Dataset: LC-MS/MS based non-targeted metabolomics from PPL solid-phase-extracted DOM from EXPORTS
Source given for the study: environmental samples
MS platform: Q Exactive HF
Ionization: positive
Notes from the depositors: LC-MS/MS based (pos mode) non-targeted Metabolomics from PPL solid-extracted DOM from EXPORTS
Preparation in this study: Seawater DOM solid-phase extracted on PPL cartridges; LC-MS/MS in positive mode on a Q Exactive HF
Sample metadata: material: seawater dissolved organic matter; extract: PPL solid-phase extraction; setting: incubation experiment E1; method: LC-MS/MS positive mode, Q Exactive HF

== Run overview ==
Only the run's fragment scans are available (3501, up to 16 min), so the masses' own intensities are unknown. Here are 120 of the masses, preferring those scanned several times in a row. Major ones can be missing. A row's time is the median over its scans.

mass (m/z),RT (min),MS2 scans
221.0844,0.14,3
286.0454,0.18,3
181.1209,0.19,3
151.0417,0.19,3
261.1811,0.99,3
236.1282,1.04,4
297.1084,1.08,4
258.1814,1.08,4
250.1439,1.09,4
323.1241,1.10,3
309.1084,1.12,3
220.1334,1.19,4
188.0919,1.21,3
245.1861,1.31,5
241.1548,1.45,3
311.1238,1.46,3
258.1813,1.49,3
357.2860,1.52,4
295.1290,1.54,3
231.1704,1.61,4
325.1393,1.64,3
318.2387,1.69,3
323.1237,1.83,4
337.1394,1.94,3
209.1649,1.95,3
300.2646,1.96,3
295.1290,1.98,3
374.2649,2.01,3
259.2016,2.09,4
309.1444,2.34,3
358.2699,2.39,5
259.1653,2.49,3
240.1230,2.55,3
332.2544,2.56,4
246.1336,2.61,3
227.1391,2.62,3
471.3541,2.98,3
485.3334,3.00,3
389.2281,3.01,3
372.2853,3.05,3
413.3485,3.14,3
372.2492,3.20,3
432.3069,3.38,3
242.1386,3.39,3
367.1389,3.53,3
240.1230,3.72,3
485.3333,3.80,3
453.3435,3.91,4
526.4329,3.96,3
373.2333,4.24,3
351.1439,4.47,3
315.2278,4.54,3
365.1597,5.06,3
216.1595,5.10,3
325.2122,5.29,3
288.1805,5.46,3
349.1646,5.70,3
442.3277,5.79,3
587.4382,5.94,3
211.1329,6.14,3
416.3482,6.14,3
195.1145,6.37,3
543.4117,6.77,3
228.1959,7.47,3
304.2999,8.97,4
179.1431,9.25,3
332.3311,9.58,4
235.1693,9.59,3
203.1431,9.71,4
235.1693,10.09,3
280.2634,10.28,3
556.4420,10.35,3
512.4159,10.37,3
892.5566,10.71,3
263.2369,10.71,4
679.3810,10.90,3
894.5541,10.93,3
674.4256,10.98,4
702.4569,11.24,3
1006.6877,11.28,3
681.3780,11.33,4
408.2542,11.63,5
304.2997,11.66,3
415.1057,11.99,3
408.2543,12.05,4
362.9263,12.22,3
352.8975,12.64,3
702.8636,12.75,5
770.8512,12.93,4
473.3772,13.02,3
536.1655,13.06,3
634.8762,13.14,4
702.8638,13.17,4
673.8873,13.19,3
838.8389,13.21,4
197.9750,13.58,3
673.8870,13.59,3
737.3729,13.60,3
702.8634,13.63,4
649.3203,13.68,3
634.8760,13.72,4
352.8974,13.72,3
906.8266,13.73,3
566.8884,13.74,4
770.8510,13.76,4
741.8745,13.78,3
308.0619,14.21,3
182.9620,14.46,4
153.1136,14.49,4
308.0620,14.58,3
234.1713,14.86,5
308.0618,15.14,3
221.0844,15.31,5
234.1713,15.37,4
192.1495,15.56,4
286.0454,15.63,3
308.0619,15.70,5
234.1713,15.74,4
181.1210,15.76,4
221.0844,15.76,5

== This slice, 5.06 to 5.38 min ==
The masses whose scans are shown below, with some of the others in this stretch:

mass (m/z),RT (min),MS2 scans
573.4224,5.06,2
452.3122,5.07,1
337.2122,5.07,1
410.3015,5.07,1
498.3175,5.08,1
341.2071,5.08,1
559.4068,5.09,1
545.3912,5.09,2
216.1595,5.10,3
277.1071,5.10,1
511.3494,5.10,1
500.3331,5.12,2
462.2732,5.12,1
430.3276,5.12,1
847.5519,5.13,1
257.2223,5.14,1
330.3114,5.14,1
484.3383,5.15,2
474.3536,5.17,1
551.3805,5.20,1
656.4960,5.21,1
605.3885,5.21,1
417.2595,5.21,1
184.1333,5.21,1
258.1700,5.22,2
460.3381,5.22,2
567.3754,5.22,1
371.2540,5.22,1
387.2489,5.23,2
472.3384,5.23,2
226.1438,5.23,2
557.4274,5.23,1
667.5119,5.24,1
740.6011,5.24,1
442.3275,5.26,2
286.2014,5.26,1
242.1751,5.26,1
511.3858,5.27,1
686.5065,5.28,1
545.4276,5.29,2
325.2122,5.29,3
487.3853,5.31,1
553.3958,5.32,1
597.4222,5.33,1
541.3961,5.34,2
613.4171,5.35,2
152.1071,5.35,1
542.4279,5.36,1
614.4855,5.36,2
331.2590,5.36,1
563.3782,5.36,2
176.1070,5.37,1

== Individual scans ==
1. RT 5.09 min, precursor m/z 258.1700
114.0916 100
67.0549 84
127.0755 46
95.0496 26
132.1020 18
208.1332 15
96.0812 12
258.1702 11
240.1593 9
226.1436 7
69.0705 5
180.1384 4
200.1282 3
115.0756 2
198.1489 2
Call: Ion C13H24NO4+, likely [M+H]+ of C13H23NO4; structure open. (p = 0.88).
Peak assignments: 258.1702 C13H24NO4+ (precursor) | 240.1593 C13H22NO3+ (loss of H2O) | 226.1436 C12H20NO3+ (loss of CH4O) | 208.1332 C12H18NO2+ | 180.1384 C11H18NO+ (loss of C2H6O3) | 132.1020 C6H14NO2+ (loss of C7H10O2) | 127.0755 C7H11O2+ (loss of C6H13NO2) | 114.0916 C6H12NO+ (loss of C7H12O3) | 96.0812 C6H10N+ (loss of C7H14O4) | 95.0496 C6H7O+ (loss of C7H17NO3) | 69.0705 C5H9+ (loss of C8H15NO4) | 67.0549 C5H7+ (loss of C8H17NO4)

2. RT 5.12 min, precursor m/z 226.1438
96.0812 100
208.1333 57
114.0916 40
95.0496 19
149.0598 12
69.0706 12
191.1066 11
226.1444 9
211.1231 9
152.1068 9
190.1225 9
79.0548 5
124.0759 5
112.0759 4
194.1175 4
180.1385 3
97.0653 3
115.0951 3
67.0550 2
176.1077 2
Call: The ion is C12H20NO3+. (p = 1.00).
Peak assignments: 226.1444 C12H20NO3+ (precursor) | 208.1333 C12H18NO2+ (loss of H2O) | 194.1175 C11H16NO2+ (loss of CH4O) | 191.1066 C12H15O2+ (loss of H2O + NH3) | 190.1225 C12H16NO+ (loss of 2 H2O) | 152.1068 C9H14NO+ (loss of C3H6O2) | 149.0598 C9H9O2+ | 124.0759 C7H10NO+ (loss of C5H10O2) | 114.0916 C6H12NO+ (loss of C6H8O2) | 112.0759 C6H10NO+ (loss of C6H10O2) | 96.0812 C6H10N+ (loss of C6H10O3) | 95.0496 C6H7O+ (loss of C6H13NO2) | 79.0548 C6H7+ (loss of C6H13NO3) | 69.0706 C5H9+ (loss of C7H11NO3)

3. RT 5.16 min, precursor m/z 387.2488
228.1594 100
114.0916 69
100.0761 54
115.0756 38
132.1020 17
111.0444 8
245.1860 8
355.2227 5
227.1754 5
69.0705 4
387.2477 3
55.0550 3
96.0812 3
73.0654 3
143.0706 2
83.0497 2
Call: Ion C19H35N2O6+, likely [M+H]+ of C19H34N2O6; structure open. (p = 1.00).
Peak assignments: 387.2477 C19H35N2O6+ (precursor) | 355.2227 C18H31N2O5+ (loss of CH4O) | 245.1860 C12H25N2O3+ (loss of C7H10O3) | 228.1594 C12H22NO3+ (loss of C7H13NO3) | 227.1754 C12H23N2O2+ (loss of C7H12O4) | 132.1020 C6H14NO2+ | 115.0756 C6H11O2+ | 114.0916 C6H12NO+ | 111.0444 C6H7O2+ | 100.0761 C5H10NO+ | 69.0705 C5H9+

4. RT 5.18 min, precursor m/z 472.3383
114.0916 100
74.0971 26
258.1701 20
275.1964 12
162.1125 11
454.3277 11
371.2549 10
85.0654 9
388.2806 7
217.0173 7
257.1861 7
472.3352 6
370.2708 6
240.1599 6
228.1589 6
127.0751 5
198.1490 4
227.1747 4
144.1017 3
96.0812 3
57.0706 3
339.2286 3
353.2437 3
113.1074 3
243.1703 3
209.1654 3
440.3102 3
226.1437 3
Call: Ion C24H46N3O6+, likely [M+H]+ of C24H45N3O6; structure open. A better scan would help confirm this. (p = 0.92).
Peak assignments: 472.3352 C24H46N3O6+ (precursor) | 454.3277 C24H44N3O5+ (loss of H2O) | 388.2806 C19H38N3O5+ (loss of C5H8O) | 371.2549 C19H35N2O5+ (loss of C5H11NO) | 370.2708 C19H36N3O4+ (loss of C5H10O2) | 275.1964 C13H27N2O4+ (loss of C11H19NO2) | 258.1701 C13H24NO4+ | 257.1861 C13H25N2O3+ | 240.1599 C13H22NO3+ | 162.1125 C7H16NO3+ | 127.0751 C7H11O2+ | 114.0916 C6H12NO+ | 85.0654 C5H9O+ | 74.0971 C4H12N+

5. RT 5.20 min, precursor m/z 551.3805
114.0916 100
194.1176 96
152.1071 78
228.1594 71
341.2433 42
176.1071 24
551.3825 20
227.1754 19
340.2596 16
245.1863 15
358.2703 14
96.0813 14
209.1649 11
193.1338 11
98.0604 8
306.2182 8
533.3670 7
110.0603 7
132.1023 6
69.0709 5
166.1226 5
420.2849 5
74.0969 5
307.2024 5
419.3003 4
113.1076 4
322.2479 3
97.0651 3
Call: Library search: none. Candidate ion formulas, none certain: C29H51N4O6+, score 0.54. The first would be C29H50N4O6 as [M+H]+. Under C29H51N4O6+: fragments: 358.2703 C18H36N3O4+, 341.2433 C18H33N2O4+, 340.2596 C18H34N3O3+, 307.2024 C17H27N2O3+, 306.2182 C17H28N3O2+, 245.1863 C12H25N2O3+, 228.1594 C12H22NO3+, 227.1754 C12H23N2O2+, 209.1649 C12H21N2O+, 194.1176 C11H16NO2+, 193.1338 C11H17N2O+, 176.1071 C11H14NO+, 166.1226 C10H16NO+, 152.1071 C9H14NO+, 132.1023 C6H14NO2+, 114.0916 C6H12NO+, 110.0603 C6H8NO+, 98.0604 C5H8NO+, 96.0813 C6H10N+, 74.0969 C4H12N+, 69.0709 C5H9+.

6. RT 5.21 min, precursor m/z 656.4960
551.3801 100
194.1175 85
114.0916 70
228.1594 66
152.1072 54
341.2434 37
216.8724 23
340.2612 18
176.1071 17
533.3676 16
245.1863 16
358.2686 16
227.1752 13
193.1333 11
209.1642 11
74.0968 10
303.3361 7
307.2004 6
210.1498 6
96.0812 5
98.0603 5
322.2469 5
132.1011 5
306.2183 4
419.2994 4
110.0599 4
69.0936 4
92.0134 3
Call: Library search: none. No confident formula. By mass alone: 152.1072 C9H14NO+, 114.0916 C6H12NO+, 98.0603 C5H8NO+, 96.0812 C6H10N+, 74.0968 C4H12N+.

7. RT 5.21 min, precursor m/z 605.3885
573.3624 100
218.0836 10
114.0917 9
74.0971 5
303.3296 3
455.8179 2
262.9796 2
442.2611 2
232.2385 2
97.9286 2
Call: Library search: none. No confident formula. By mass alone: 114.0917 C6H12NO+, 74.0971 C4H12N+.

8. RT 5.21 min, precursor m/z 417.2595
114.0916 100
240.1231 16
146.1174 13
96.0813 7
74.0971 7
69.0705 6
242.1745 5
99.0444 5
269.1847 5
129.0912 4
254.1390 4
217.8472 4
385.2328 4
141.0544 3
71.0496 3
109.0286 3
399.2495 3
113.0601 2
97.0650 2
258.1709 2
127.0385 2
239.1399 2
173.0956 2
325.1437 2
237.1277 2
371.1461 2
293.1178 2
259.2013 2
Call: Ion C20H37N2O7+, likely [M+H]+ of C20H36N2O7; structure open. (p = 0.96).
Peak assignments: 254.1390 C13H20NO4+ (loss of C7H17NO3) | 240.1231 C12H18NO4+ (loss of C8H19NO3) | 146.1174 C7H16NO2+ | 129.0912 C7H13O2+ | 114.0916 C6H12NO+ | 99.0444 C5H7O2+ | 96.0813 C6H10N+ | 74.0971 C4H12N+ | 69.0705 C5H9+

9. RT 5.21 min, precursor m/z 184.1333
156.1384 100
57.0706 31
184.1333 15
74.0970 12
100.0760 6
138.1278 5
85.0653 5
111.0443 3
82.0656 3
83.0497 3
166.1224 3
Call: The ion is C10H18NO2+. Possibly formed in the source. (p = 1.00).
Peak assignments: 184.1333 C10H18NO2+ (precursor) | 156.1384 C9H18NO+ (loss of CO) | 138.1278 C9H16N+ (loss of CH2O2) | 100.0760 C5H10NO+ (loss of C5H8O) | 85.0653 C5H9O+ (loss of C5H9NO) | 74.0970 C4H12N+ (loss of C6H6O2) | 57.0706 C4H9+ (loss of C6H9NO2)

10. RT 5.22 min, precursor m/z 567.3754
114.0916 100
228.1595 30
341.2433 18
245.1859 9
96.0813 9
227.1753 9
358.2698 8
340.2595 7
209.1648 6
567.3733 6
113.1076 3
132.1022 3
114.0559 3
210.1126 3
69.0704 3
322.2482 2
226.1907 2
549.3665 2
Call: Best ion formula, uncertain: C29H51N4O7+. (p = 0.61).
Possible structures for C29H50N4O7 [M+H]+ (probability): 14% CC1CC(=O)N(CCCCCC(=O)NCCCCCC(=O)NCCCCCC(=O)NCCCCCC(=O)O)C1=O (in silico) | 86% something else
Peak assignments: 567.3733 C29H51N4O7+ (precursor) | 340.2595 C18H34N3O3+ | 245.1859 C12H25N2O3+ | 228.1595 C12H22NO3+ | 227.1753 C12H23N2O2+ | 209.1648 C12H21N2O+ | 114.0916 C6H12NO+ | 96.0813 C6H10N+

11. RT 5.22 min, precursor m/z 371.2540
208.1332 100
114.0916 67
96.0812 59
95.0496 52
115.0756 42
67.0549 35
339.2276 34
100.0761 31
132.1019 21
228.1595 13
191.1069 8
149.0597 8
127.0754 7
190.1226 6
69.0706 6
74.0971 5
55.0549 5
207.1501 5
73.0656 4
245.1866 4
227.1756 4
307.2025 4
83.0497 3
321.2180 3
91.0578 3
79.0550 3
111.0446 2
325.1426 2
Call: Ion C19H35N2O5+, likely [M+H]+ of C19H34N2O5; structure open. (p = 0.92).
Peak assignments: 228.1595 C12H22NO3+ (loss of C7H13NO2) | 208.1332 C12H18NO2+ (loss of C7H17NO3) | 207.1501 C12H19N2O+ (loss of C7H16O4) | 191.1069 C12H15O2+ | 190.1226 C12H16NO+ | 149.0597 C9H9O2+ | 132.1019 C6H14NO2+ | 127.0754 C7H11O2+ | 115.0756 C6H11O2+ | 114.0916 C6H12NO+ | 100.0761 C5H10NO+ | 96.0812 C6H10N+ | 95.0496 C6H7O+ | 74.0971 C4H12N+ | 69.0706 C5H9+ | 67.0549 C5H7+ | 55.0549 C4H7+

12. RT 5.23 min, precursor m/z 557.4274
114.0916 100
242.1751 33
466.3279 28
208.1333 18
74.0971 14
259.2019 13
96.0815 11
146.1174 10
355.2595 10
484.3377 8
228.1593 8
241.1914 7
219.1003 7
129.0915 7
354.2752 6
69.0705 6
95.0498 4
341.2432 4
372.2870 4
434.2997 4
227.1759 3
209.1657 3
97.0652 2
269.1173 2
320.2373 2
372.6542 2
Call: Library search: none. Candidate ion formulas, none certain: C29H57N4O6+, score 0.13. By mass alone: 129.0915 C7H13O2+, 114.0916 C6H12NO+, 96.0815 C6H10N+, 74.0971 C4H12N+, 69.0705 C5H9+.

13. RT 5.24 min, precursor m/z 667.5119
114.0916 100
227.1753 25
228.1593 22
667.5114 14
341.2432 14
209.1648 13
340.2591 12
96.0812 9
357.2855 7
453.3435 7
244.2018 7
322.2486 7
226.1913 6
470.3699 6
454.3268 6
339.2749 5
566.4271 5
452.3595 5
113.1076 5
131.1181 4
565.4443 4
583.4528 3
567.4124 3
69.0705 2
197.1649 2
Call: Best ion formula, uncertain: C35H67N6O6+. (p = 0.54).
Possible structures for C35H66N6O6 [M+H]+ (probability): 12% CCCCC(=O)NCCCCCC(=O)NCCCCCC(=O)NCCCCCC(=O)NCCCCCC(=O)NCCCCCC(N)=O (in silico) | 88% something else
Peak assignments: 667.5114 C35H67N6O6+ (precursor) | 470.3699 C24H48N5O4+ (loss of C11H19NO2) | 453.3435 C24H45N4O4+ | 452.3595 C24H46N5O3+ | 341.2432 C16H31N5O3+• | 340.2591 C16H32N6O2+• | 244.2018 C12H26N3O2+ | 228.1593 C12H22NO3+ | 227.1753 C12H23N2O2+ | 226.1913 C12H24N3O+ | 209.1648 C12H21N2O+ | 131.1181 C6H15N2O+ | 114.0916 C6H12NO+ | 113.1076 C6H13N2+ | 96.0812 C6H10N+

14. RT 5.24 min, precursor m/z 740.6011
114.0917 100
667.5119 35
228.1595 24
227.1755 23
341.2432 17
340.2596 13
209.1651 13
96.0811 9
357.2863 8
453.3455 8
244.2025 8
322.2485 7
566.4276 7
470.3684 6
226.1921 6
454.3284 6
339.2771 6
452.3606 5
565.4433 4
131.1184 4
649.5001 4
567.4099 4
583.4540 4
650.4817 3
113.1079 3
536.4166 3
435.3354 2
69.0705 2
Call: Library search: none. No confident formula. By mass alone: 114.0917 C6H12NO+, 96.0811 C6H10N+.

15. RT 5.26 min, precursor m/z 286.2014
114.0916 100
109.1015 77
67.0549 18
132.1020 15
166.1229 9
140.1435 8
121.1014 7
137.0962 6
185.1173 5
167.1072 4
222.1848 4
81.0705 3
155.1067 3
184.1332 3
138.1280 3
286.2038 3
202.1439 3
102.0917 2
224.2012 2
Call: The ion is C15H28NO4+. (p = 1.00).
Peak assignments: 286.2038 C15H28NO4+ (precursor) | 185.1173 C10H17O3+ (loss of C5H11NO) | 166.1229 C10H16NO+ (loss of C5H12O3) | 140.1435 C9H18N+ (loss of C6H10O4) | 137.0962 C9H13O+ (loss of C6H15NO3) | 132.1020 C6H14NO2+ (loss of C9H14O2) | 121.1014 C9H13+ (loss of C6H15NO4) | 114.0916 C6H12NO+ (loss of C9H16O3) | 109.1015 C8H13+ (loss of C7H15NO4) | 67.0549 C5H7+

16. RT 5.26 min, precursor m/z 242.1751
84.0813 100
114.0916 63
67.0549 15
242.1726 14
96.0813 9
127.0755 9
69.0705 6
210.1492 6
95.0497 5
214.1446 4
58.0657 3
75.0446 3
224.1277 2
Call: The ion is C13H24NO3+. Possibly formed in the source. (p = 0.97).
Peak assignments: 210.1492 C12H20NO2+ (loss of CH4O) | 127.0755 C7H11O2+ (loss of C6H13NO) | 114.0916 C6H12NO+ (loss of C7H12O2) | 96.0813 C6H10N+ (loss of C7H14O3) | 95.0497 C6H7O+ (loss of C7H17NO2) | 84.0813 C5H10N+ (loss of C8H14O3) | 69.0705 C5H9+ (loss of C8H15NO3) | 67.0549 C5H7+ (loss of C8H17NO3)

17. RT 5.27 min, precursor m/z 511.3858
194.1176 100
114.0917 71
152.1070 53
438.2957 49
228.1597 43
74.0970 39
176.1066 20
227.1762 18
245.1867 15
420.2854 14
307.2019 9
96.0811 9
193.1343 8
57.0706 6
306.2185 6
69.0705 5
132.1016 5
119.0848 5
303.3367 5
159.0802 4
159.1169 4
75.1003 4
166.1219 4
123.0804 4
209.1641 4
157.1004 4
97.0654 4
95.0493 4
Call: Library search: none. Candidate ion formulas, none certain: C27H51N4O5+, score 0.10. By mass alone: 152.1070 C9H14NO+, 114.0917 C6H12NO+, 96.0811 C6H10N+, 74.0970 C4H12N+, 69.0705 C5H9+.

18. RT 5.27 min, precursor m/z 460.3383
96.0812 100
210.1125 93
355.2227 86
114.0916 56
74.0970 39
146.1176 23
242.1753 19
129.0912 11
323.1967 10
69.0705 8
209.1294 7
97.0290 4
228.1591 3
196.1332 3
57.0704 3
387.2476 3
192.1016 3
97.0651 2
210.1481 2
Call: Ion C23H46N3O6+, likely [M+NH4]+ of C23H42N2O6; structure open. (p = 0.71).
Peak assignments: 242.1753 C13H24NO3+ | 210.1125 C11H16NO3+ | 209.1294 C11H17N2O2+ | 146.1176 C7H16NO2+ | 129.0912 C7H13O2+ | 114.0916 C6H12NO+ | 96.0812 C6H10N+ | 74.0970 C4H12N+ | 69.0705 C5H9+

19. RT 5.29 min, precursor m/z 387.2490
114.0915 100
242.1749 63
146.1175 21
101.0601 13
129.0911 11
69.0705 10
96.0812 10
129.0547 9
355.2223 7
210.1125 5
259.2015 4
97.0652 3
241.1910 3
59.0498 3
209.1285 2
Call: Ion C19H35N2O6+, likely [M+H]+ of C19H34N2O6; structure open. (p = 0.99).
Possible structures for C19H34N2O6 [M+H]+ (probability): 16% COC(=O)CCCCCNC(=O)CCCCCNC(=O)CCCCC(=O)O (in silico) | 84% something else
Peak assignments: 259.2015 C13H27N2O3+ (loss of C6H8O3) | 242.1749 C13H24NO3+ (loss of C6H11NO3) | 210.1125 C11H16NO3+ (loss of C8H19NO3) | 146.1175 C7H16NO2+ | 129.0911 C7H13O2+ | 129.0547 C6H9O3+ | 114.0915 C6H12NO+ | 101.0601 C5H9O2+ | 96.0812 C6H10N+ | 69.0705 C5H9+

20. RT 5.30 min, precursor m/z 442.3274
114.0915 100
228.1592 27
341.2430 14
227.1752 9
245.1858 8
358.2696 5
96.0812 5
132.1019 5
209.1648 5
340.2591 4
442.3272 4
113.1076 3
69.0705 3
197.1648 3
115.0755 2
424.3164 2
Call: Ion C23H44N3O5+, likely [M+H]+ of C23H43N3O5; structure open. (p = 0.84).
Peak assignments: 442.3272 C23H44N3O5+ (precursor) | 245.1858 C12H25N2O3+ (loss of C11H19NO2) | 228.1592 C12H22NO3+ | 227.1752 C12H23N2O2+ | 209.1648 C12H21N2O+ | 132.1019 C6H14NO2+ | 114.0915 C6H12NO+ | 96.0812 C6H10N+

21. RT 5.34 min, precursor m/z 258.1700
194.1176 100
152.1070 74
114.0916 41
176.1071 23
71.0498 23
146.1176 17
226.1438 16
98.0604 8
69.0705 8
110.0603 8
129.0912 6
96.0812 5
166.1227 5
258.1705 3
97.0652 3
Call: The ion is C13H24NO4+. (p = 0.96). Class: Fatty Acyls.
Peak assignments: 258.1705 C13H24NO4+ (precursor) | 226.1438 C12H20NO3+ (loss of CH4O) | 194.1176 C11H16NO2+ | 176.1071 C11H14NO+ | 166.1227 C10H16NO+ (loss of C3H8O3) | 152.1070 C9H14NO+ (loss of C4H10O3) | 146.1176 C7H16NO2+ (loss of C6H8O2) | 129.0912 C7H13O2+ (loss of C6H11NO2) | 114.0916 C6H12NO+ (loss of C7H12O3) | 110.0603 C6H8NO+ (loss of C7H16O3) | 98.0604 C5H8NO+ (loss of C8H16O3) | 96.0812 C6H10N+ (loss of C7H14O4) | 71.0498 C4H7O+ (loss of C9H17NO3) | 69.0705 C5H9+ (loss of C8H15NO4)

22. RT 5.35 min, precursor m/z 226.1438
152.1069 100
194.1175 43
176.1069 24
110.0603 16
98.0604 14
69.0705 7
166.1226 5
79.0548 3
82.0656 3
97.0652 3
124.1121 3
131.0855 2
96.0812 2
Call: The ion is C12H20NO3+. (p = 1.00).
Peak assignments: 194.1175 C11H16NO2+ (loss of CH4O) | 176.1069 C11H14NO+ | 166.1226 C10H16NO+ (loss of C2H4O2) | 152.1069 C9H14NO+ (loss of C3H6O2) | 110.0603 C6H8NO+ (loss of C6H12O2) | 98.0604 C5H8NO+ (loss of C7H12O2) | 69.0705 C5H9+ (loss of C7H11NO3)

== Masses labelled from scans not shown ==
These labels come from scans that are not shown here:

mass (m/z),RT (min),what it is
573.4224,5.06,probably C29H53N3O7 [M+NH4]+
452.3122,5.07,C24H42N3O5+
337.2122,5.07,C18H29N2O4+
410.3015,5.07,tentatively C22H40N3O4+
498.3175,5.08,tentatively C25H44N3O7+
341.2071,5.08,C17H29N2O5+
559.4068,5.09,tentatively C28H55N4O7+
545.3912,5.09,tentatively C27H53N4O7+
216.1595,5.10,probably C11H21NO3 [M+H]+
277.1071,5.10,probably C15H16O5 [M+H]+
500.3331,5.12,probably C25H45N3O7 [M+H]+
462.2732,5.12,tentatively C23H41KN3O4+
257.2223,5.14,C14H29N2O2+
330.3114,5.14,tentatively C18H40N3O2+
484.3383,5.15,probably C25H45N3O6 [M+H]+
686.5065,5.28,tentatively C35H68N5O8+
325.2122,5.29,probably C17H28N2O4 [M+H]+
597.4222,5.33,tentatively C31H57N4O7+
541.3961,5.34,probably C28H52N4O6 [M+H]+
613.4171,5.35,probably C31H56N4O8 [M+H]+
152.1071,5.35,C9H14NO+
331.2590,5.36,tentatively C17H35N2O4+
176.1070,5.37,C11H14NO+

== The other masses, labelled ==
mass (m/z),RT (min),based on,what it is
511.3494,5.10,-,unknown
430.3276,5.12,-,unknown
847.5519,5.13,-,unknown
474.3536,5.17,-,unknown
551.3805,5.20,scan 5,unknown
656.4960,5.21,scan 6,unknown
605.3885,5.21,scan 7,unknown
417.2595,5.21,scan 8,probably C20H36N2O7 [M+H]+
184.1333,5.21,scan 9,C10H18NO2+
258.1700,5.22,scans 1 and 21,probably C13H23NO4 [M+H]+
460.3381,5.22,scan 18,probably C23H42N2O6 [M+NH4]+
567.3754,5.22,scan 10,tentatively C29H51N4O7+
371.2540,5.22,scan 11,probably C19H34N2O5 [M+H]+
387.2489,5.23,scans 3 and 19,probably C19H34N2O6 [M+H]+
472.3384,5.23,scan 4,probably C24H45N3O6 [M+H]+
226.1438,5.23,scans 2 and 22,C12H20NO3+
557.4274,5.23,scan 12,unknown
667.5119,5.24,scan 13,tentatively C35H67N6O6+
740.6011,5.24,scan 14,unknown
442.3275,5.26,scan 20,probably C23H43N3O5 [M+H]+
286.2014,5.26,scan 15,C15H28NO4+
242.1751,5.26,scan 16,C13H24NO3+
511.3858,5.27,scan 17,unknown
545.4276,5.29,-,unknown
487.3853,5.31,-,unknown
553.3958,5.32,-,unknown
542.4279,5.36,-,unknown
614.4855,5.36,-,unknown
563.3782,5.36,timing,probably [M+Na]+ of the molecule that gives 541.3961 (C28H52N4O6)

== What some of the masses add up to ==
- At 5.34 min, 2 masses probably come from one molecule, C28H52N4O6: 541.3961 [M+H]+ and 563.3782 [M+Na]+.